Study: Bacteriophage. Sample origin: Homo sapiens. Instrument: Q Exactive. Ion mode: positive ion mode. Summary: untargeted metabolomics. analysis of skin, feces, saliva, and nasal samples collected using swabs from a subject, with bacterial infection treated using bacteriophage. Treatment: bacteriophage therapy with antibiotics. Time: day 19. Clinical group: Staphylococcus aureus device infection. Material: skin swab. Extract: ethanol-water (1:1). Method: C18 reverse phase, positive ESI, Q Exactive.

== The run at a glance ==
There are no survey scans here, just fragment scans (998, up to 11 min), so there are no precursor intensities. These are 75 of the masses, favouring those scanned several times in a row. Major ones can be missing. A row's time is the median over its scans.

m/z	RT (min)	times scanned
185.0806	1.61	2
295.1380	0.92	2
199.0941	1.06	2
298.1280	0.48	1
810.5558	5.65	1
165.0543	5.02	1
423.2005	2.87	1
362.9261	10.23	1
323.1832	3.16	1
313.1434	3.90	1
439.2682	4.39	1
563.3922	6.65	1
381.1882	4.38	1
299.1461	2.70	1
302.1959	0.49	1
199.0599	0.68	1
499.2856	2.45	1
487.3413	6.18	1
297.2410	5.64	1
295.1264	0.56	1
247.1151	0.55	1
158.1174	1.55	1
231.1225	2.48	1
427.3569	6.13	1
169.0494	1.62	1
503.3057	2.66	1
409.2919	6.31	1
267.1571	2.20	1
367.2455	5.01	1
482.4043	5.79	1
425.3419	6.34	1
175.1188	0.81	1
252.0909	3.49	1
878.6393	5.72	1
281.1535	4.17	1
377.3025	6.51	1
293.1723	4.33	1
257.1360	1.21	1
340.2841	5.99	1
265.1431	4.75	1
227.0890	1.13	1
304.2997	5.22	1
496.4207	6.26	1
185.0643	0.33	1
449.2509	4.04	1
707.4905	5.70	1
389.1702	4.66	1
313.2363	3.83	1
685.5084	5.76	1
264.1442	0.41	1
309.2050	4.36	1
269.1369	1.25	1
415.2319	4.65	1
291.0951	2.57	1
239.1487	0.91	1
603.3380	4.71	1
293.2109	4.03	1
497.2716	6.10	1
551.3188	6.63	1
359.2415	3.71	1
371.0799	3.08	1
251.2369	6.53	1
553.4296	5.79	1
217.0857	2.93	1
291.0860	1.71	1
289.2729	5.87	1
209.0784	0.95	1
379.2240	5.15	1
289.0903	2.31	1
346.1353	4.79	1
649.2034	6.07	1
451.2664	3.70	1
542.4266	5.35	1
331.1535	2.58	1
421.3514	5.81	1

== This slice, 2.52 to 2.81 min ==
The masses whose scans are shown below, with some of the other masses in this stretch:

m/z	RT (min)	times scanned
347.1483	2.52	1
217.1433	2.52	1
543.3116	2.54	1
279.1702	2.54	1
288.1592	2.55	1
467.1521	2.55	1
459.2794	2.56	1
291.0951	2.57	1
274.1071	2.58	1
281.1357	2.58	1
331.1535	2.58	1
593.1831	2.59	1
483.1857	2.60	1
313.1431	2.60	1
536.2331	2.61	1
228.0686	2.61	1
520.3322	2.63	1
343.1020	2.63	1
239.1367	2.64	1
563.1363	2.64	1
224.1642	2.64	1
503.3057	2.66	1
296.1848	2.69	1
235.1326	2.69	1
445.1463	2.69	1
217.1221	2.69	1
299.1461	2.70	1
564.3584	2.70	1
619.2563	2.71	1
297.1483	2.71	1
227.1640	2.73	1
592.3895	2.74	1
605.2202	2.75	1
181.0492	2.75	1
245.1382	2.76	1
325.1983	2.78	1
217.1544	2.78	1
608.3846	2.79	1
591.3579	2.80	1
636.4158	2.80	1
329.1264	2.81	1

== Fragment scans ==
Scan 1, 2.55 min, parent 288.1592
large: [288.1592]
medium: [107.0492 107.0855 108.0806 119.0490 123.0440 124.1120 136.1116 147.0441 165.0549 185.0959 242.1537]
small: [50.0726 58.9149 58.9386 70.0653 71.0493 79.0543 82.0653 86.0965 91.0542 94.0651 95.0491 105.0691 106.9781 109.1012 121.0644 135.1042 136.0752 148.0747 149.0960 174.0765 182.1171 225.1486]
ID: Ion C17H22NO3+, likely [M+H]+ of C17H21NO3; structure open. Class: Carboxylic acids and derivatives.
Annotated peaks:
- 288.1592 C17H22NO3+ (precursor)
- 242.1537 C16H20NO+ (CH2O2 lost)
- 185.0959 C13H13O+
- 182.1171 C10H16NO2+
- 165.0549 C9H9O3+
- 149.0960 C10H13O+
- 148.0747 C9H10NO+
- 147.0441 C9H7O2+
- 136.1116 C9H14N+
- 136.0752 C8H10NO+
- 135.1042 C9H13N+•
- 124.1120 C8H14N+
- 123.0440 C7H7O2+
- 121.0644 C8H9O+
- 119.0490 C8H7O+
- 109.1012 C8H13+
- 108.0806 C7H10N+
- 107.0855 C8H11+
- 107.0492 C7H7O+
- 105.0691 C8H9+
- 95.0491 C6H7O+
- 94.0651 C6H8N+
- 91.0542 C7H7+
- 86.0965 C5H12N+
- 82.0653 C5H8N+
- 79.0543 C6H7+
- 71.0493 C4H7O+
- 70.0653 C4H8N+

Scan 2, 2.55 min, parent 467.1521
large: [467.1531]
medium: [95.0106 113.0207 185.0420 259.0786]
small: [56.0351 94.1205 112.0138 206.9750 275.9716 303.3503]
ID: Best ion formula, uncertain: C20H28NaO11+.
Annotated peaks:
- 467.1531 C20H28NaO11+ (precursor)
- 275.9716 C6H5NaO11+•
- 259.0786 C9H16NaO7+
- 185.0420 C6H10NaO5+
- 113.0207 C3H6NaO3+
- 95.0106 C3H4NaO2+

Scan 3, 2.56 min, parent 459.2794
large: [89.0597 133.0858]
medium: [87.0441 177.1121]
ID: The ion is C20H43O11+. Class: Organooxygen compounds.
Annotated peaks:
- 177.1121 C8H17O4+
- 133.0858 C6H13O3+
- 89.0597 C4H9O2+
- 87.0441 C4H7O2+

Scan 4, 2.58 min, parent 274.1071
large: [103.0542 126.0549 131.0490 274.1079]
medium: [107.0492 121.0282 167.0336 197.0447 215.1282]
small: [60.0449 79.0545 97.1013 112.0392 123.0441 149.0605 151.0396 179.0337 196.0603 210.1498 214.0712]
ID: The ion is C15H16NO4+.
Annotated peaks:
- 274.1079 C15H16NO4+ (precursor)
- 196.0603 C9H10NO4+ (C6H6 lost)
- 179.0337 C9H7O4+ (C6H9N lost)
- 167.0336 C8H7O4+
- 151.0396 C8H7O3+
- 149.0605 C9H9O2+
- 131.0490 C9H7O+
- 126.0549 C6H8NO2+
- 123.0441 C7H7O2+
- 121.0282 C7H5O2+
- 107.0492 C7H7O+
- 103.0542 C8H7+
- 79.0545 C6H7+
- 60.0449 C2H6NO+
Candidates for C15H15NO4 [M+H]+, with the chance of each:
- Cc1cc(O)cc(=O)n1C(Cc1ccccc1)C(=O)O (0.18)
- Cc1c(O)c(=O)ccn1C(Cc1ccccc1)C(=O)O (0.16)
- none of these (0.66)

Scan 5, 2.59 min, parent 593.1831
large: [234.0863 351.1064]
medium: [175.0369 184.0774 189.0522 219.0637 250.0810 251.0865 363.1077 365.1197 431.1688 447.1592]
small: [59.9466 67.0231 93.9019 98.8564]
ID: Best ion formula, uncertain: C26H34NaO14+.
Annotated peaks:
- 365.1197 C16H22NaO8+
- 363.1077 C18H19O8+
- 351.1064 C17H19O8+
- 250.0810 C11H15NaO5+•
- 234.0863 C11H15NaO4+•
- 219.0637 C10H12NaO4+
- 189.0522 C9H10NaO3+
- 175.0369 C8H8NaO3+

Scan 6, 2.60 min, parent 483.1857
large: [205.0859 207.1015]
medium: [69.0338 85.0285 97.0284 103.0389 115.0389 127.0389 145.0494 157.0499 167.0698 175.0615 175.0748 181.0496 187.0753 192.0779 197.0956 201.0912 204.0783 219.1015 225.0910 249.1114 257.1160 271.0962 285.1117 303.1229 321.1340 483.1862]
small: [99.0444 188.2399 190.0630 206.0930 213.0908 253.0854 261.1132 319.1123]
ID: Best ion formula, uncertain: C23H31O11+. This ion alone may not settle the call.
Annotated peaks:
- 483.1862 C23H31O11+ (precursor)
- 321.1340 C17H21O6+
- 303.1229 C17H19O5+
- 285.1117 C17H17O4+
- 271.0962 C16H15O4+
- 253.0854 C16H13O3+
- 249.1114 C14H17O4+
- 225.0910 C15H13O2+
- 219.1015 C13H15O3+
- 207.1015 C12H15O3+
- 205.0859 C12H13O3+
- 201.0912 C13H13O2+
- 197.0956 C14H13O+
- 187.0753 C12H11O2+
- 181.0496 C9H9O4+
- 175.0748 C11H11O2+
- 167.0698 C9H11O3+
- 157.0499 C7H9O4+
- 145.0494 C6H9O4+
- 127.0389 C6H7O3+
- 115.0389 C5H7O3+
- 103.0389 C4H7O3+
- 99.0444 C5H7O2+
- 97.0284 C5H5O2+
- 85.0285 C4H5O2+
- 69.0338 C4H5O+

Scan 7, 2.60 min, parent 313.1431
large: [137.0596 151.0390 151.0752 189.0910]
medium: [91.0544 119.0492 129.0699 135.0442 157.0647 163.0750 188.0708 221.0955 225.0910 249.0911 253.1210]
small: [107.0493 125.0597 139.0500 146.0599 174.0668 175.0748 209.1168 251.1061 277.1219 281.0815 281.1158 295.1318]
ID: The ion is C19H21O4+.
Annotated peaks:
- 277.1219 C19H17O2+ (2 H2O lost)
- 251.1061 C17H15O2+ (C2H6O2 lost)
- 249.0911 C17H13O2+
- 225.0910 C15H13O2+ (C4H8O2 lost)
- 221.0955 C16H13O+ (C3H8O3 lost)
- 189.0910 C12H13O2+
- 175.0748 C11H11O2+
- 163.0750 C10H11O2+
- 157.0647 C11H9O+
- 151.0752 C9H11O2+
- 151.0390 C8H7O3+
- 137.0596 C8H9O2+
- 135.0442 C8H7O2+
- 129.0699 C10H9+
- 119.0492 C8H7O+
- 91.0544 C7H7+

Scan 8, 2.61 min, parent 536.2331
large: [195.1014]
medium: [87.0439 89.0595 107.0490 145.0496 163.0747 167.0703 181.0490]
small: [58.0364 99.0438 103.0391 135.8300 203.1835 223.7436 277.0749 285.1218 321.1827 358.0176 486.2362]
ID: Ion C23H38NO13+, likely [M+NH4]+ of C23H34O13; structure open.
Annotated peaks:
- 195.1014 C11H15O3+
- 181.0490 C9H9O4+
- 167.0703 C9H11O3+
- 163.0747 C10H11O2+
- 145.0496 C6H9O4+
- 107.0490 C7H7O+
- 103.0391 C4H7O3+
- 89.0595 C4H9O2+
- 87.0439 C4H7O2+

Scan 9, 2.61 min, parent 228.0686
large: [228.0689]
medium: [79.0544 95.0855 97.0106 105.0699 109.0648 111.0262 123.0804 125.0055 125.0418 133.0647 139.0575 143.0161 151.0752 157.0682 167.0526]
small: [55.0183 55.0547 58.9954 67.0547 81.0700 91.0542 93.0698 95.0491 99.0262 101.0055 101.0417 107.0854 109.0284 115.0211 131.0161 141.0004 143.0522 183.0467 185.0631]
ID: Best ion formula, uncertain: C10H14NO3S+.
Annotated peaks:
- 228.0689 C10H14NO3S+ (precursor)
- 185.0631 C9H13O2S+ (HNCO lost)
- 183.0467 C9H11O2S+ (CH3NO lost)
- 167.0526 C9H11OS+ (CH3NO2 lost)
- 157.0682 C8H13OS+ (C2HNO2 lost)
- 151.0752 C9H11O2+ (CH3NOS lost)
- 143.0522 C7H11OS+ (C3H3NO2 lost)
- 143.0161 C6H7O2S+ (C4H7NO lost)
- 141.0004 C6H5O2S+ (C4H9NO lost)
- 139.0575 C8H11S+ (C2H3NO3 lost)
- 133.0647 C9H9O+ (CH5NO2S lost)
- 131.0161 C5H7O2S+ (C5H7NO lost)
- 125.0418 C7H9S+
- 125.0055 C6H5OS+
- 123.0804 C8H11O+
- 115.0211 C5H7OS+
- 111.0262 C6H7S+
- 109.0648 C7H9O+
- 109.0284 C6H5O2+
- 107.0854 C8H11+
- 105.0699 C8H9+
- 99.0262 C5H7S+
- 97.0106 C5H5S+
- 95.0855 C7H11+
- 95.0491 C6H7O+
- 93.0698 C7H9+
- 91.0542 C7H7+
- 81.0700 C6H9+
- 79.0544 C6H7+
- 67.0547 C5H7+
- 58.9954 C2H3S+
- 55.0547 C4H7+

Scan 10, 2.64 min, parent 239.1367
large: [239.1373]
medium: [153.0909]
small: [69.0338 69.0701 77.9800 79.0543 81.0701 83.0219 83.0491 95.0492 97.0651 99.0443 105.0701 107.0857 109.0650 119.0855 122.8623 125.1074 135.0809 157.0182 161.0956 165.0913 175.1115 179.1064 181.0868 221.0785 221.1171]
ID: The ion is C10H20N2NaO3+. This ion alone may not settle the call.
Annotated peaks:
- 239.1373 C10H20N2NaO3+ (precursor)
- 165.0913 C10H13O2+
- 153.0909 C9H13O2+
- 135.0809 C9H11O+
- 125.1074 C7H13N2+
- 119.0855 C9H11+
- 109.0650 C7H9O+
- 107.0857 C8H11+
- 105.0701 C8H9+
- 99.0443 C5H7O2+
- 97.0651 C6H9O+
- 95.0492 C6H7O+
- 83.0491 C5H7O+
- 81.0701 C6H9+
- 79.0543 C6H7+
- 69.0701 C5H9+
- 69.0338 C4H5O+

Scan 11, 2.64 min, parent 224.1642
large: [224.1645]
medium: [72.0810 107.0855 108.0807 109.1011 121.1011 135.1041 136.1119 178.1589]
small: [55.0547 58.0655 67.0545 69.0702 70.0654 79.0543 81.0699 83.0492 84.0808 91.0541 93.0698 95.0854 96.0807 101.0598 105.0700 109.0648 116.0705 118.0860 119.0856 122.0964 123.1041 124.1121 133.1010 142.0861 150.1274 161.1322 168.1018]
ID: The ion is C13H22NO2+.
Annotated peaks:
- 224.1645 C13H22NO2+ (precursor)
- 178.1589 C12H20N+ (CH2O2 lost)
- 168.1018 C9H14NO2+ (C4H8 lost)
- 161.1322 C12H17+ (CH5NO2 lost)
- 150.1274 C10H16N+ (C3H6O2 lost)
- 142.0861 C7H12NO2+ (C6H10 lost)
- 136.1119 C9H14N+ (C4H8O2 lost)
- 135.1041 C9H13N+•
- 133.1010 C10H13+ (C3H9NO2 lost)
- 124.1121 C8H14N+
- 122.0964 C8H12N+
- 121.1011 C9H13+
- 119.0856 C9H11+
- 118.0860 C5H12NO2+
- 116.0705 C5H10NO2+
- 109.1011 C8H13+
- 109.0648 C7H9O+
- 108.0807 C7H10N+
- 107.0855 C8H11+
- 105.0700 C8H9+
- 101.0598 C5H9O2+
- 95.0854 C7H11+
- 93.0698 C7H9+
- 91.0541 C7H7+
- 84.0808 C5H10N+
- 83.0492 C5H7O+
- 81.0699 C6H9+
- 79.0543 C6H7+
- 72.0810 C4H10N+
- 70.0654 C4H8N+
- 69.0702 C5H9+
- 67.0545 C5H7+
- 55.0547 C4H7+

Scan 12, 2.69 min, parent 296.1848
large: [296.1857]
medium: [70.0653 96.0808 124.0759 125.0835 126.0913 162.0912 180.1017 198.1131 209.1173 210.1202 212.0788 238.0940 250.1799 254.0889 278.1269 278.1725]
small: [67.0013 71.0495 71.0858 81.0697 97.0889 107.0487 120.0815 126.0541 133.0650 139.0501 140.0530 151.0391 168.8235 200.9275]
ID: Best ion formula, uncertain: C16H26NO4+.
Annotated peaks:
- 296.1857 C16H26NO4+ (precursor)
- 250.1799 C15H24NO2+ (CH2O2 lost)
- 209.1173 C12H17O3+ (C4H9NO lost)
- 198.1131 C10H16NO3+ (C6H10O lost)
- 180.1017 C10H14NO2+
- 162.0912 C10H12NO+
- 151.0391 C8H7O3+
- 133.0650 C9H9O+
- 126.0913 C7H12NO+
- 126.0541 C6H8NO2+
- 124.0759 C7H10NO+
- 120.0815 C8H10N+
- 107.0487 C7H7O+
- 96.0808 C6H10N+
- 81.0697 C6H9+
- 71.0858 C5H11+
- 71.0495 C4H7O+
- 70.0653 C4H8N+

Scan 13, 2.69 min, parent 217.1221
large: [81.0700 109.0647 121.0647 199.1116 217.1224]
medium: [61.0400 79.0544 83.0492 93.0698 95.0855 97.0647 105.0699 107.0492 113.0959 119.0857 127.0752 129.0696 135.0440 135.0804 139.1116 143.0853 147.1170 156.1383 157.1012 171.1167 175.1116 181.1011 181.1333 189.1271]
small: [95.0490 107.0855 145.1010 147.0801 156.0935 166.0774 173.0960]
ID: The ion is C14H17O2+.
Annotated peaks:
- 217.1224 C14H17O2+ (precursor)
- 199.1116 C14H15O+ (H2O lost)
- 189.1271 C13H17O+ (CO lost)
- 181.1011 C14H13+ (2 H2O lost)
- 175.1116 C12H15O+ (C2H2O lost)
- 171.1167 C13H15+ (CH2O2 lost)
- 157.1012 C12H13+ (C2H4O2 lost)
- 147.1170 C11H15+ (C3H2O2 lost)
- 147.0801 C10H11O+ (C4H6O lost)
- 145.1010 C11H13+ (C3H4O2 lost)
- 143.0853 C11H11+ (C3H6O2 lost)
- 135.0804 C9H11O+ (C5H6O lost)
- 135.0440 C8H7O2+ (C6H10 lost)
- 129.0696 C10H9+ (C4H8O2 lost)
- 127.0752 C7H11O2+ (C7H6 lost)
- 121.0647 C8H9O+ (C6H8O lost)
- 119.0857 C9H11+ (C5H6O2 lost)
- 113.0959 C7H13O+
- 109.0647 C7H9O+
- 107.0855 C8H11+
- 107.0492 C7H7O+
- 105.0699 C8H9+
- 97.0647 C6H9O+
- 95.0855 C7H11+
- 93.0698 C7H9+
- 83.0492 C5H7O+
- 81.0700 C6H9+
- 79.0544 C6H7+

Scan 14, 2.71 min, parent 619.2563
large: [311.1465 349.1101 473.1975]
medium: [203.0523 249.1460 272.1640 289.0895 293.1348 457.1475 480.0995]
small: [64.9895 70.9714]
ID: Ion C26H44NaO15+, likely [M+Na]+ of C26H44O15; structure open. Class: Fatty Acyls.
Annotated peaks:
- 349.1101 C12H22NaO10+
- 311.1465 C14H24NaO6+
- 289.0895 C10H18NaO8+
- 249.1460 C13H22NaO3+
- 203.0523 C6H12NaO6+

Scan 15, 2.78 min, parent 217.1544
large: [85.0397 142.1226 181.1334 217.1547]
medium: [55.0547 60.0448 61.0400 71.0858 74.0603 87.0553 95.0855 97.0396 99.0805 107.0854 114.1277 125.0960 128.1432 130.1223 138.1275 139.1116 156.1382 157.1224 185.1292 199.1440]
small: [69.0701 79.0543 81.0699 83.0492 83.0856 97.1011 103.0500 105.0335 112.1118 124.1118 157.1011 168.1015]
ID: Ion C10H21N2O3+, likely [M+H]+ of C10H20N2O3; structure open.
Annotated peaks:
- 217.1547 C10H21N2O3+ (precursor)
- 199.1440 C10H19N2O2+ (H2O lost)
- 185.1292 C9H17N2O2+ (CH4O lost)
- 181.1334 C10H17N2O+ (2 H2O lost)
- 168.1015 C9H14NO2+
- 157.1224 C9H17O2+ (CH4N2O lost)
- 156.1382 C9H18NO+ (CH3NO2 lost)
- 142.1226 C8H16NO+ (C2H5NO2 lost)
- 139.1116 C9H15O+ (CH6N2O2 lost)
- 138.1275 C9H16N+ (CH5NO3 lost)
- 130.1223 C7H16NO+ (C3H5NO2 lost)
- 128.1432 C8H18N+ (C2H3NO3 lost)
- 125.0960 C8H13O+ (C2H8N2O2 lost)
- 124.1118 C8H14N+ (C2H7NO3 lost)
- 114.1277 C7H16N+
- 112.1118 C7H14N+
- 107.0854 C8H11+
- 105.0335 C7H5O+
- 103.0500 C3H7N2O2+
- 99.0805 C6H11O+
- 97.1011 C7H13+
- 97.0396 C4H5N2O+
- 95.0855 C7H11+
- 87.0553 C3H7N2O+
- 85.0397 C3H5N2O+
- 83.0856 C6H11+
- 83.0492 C5H7O+
- 81.0699 C6H9+
- 79.0543 C6H7+
- 74.0603 C3H8NO+
- 71.0858 C5H11+
- 69.0701 C5H9+
- 60.0448 C2H6NO+
- 55.0547 C4H7+

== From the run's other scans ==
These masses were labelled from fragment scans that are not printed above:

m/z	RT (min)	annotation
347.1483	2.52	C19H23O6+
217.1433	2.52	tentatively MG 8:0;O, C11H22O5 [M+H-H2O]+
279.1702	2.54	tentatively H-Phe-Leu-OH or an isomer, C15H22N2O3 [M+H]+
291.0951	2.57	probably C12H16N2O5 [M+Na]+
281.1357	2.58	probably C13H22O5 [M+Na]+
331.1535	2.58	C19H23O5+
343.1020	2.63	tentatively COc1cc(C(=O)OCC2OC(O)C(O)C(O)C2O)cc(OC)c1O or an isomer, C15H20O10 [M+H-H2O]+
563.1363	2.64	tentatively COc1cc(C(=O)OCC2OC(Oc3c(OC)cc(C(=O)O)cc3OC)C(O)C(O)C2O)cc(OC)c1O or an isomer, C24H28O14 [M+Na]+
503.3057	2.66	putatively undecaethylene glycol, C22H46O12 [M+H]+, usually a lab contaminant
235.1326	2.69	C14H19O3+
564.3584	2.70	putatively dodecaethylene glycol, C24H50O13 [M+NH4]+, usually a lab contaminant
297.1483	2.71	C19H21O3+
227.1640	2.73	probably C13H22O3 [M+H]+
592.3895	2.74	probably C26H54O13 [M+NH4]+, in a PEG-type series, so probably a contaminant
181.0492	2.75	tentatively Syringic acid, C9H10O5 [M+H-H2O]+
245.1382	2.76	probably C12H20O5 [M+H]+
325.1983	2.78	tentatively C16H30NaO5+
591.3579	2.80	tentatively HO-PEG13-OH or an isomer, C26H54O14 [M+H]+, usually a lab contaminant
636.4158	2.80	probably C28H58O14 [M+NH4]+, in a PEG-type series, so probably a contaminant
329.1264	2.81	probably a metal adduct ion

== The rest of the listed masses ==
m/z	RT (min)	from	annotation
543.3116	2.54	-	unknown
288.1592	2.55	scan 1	probably C17H21NO3 [M+H]+
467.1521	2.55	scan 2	tentatively C20H28NaO11+
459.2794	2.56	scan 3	C20H43O11+, in a PEG-type series, so probably a contaminant
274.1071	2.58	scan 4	C15H16NO4+
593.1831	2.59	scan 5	tentatively C26H34NaO14+
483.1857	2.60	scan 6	tentatively C23H31O11+
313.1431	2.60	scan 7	C19H21O4+
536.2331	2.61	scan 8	probably C23H34O13 [M+NH4]+
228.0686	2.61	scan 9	tentatively C10H14NO3S+
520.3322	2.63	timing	probably [M+NH4]+ of the molecule that gives 503.3057 (putatively undecaethylene glycol), usually a lab contaminant
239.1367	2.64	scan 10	probably C10H20N2NaO3+
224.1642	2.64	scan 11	C13H22NO2+
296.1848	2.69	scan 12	tentatively C16H26NO4+
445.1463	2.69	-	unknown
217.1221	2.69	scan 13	C14H17O2+
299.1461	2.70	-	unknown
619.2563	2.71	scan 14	probably C26H44O15 [M+Na]+
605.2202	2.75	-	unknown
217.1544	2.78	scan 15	probably C10H20N2O3 [M+H]+
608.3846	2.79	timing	probably [M+NH4]+ of the molecule that gives 591.3579 (tentatively HO-PEG13-OH or an isomer), usually a lab contaminant

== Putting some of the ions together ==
- At 2.66 min, 2 masses probably come from one molecule, putatively undecaethylene glycol (C22H46O12), usually a lab contaminant: 503.3057 [M+H]+ and 520.3322 [M+NH4]+.
- At 2.80 min, 2 masses probably come from one molecule, tentatively HO-PEG13-OH or an isomer (C26H54O14), usually a lab contaminant: 591.3579 [M+H]+ and 608.3846 [M+NH4]+.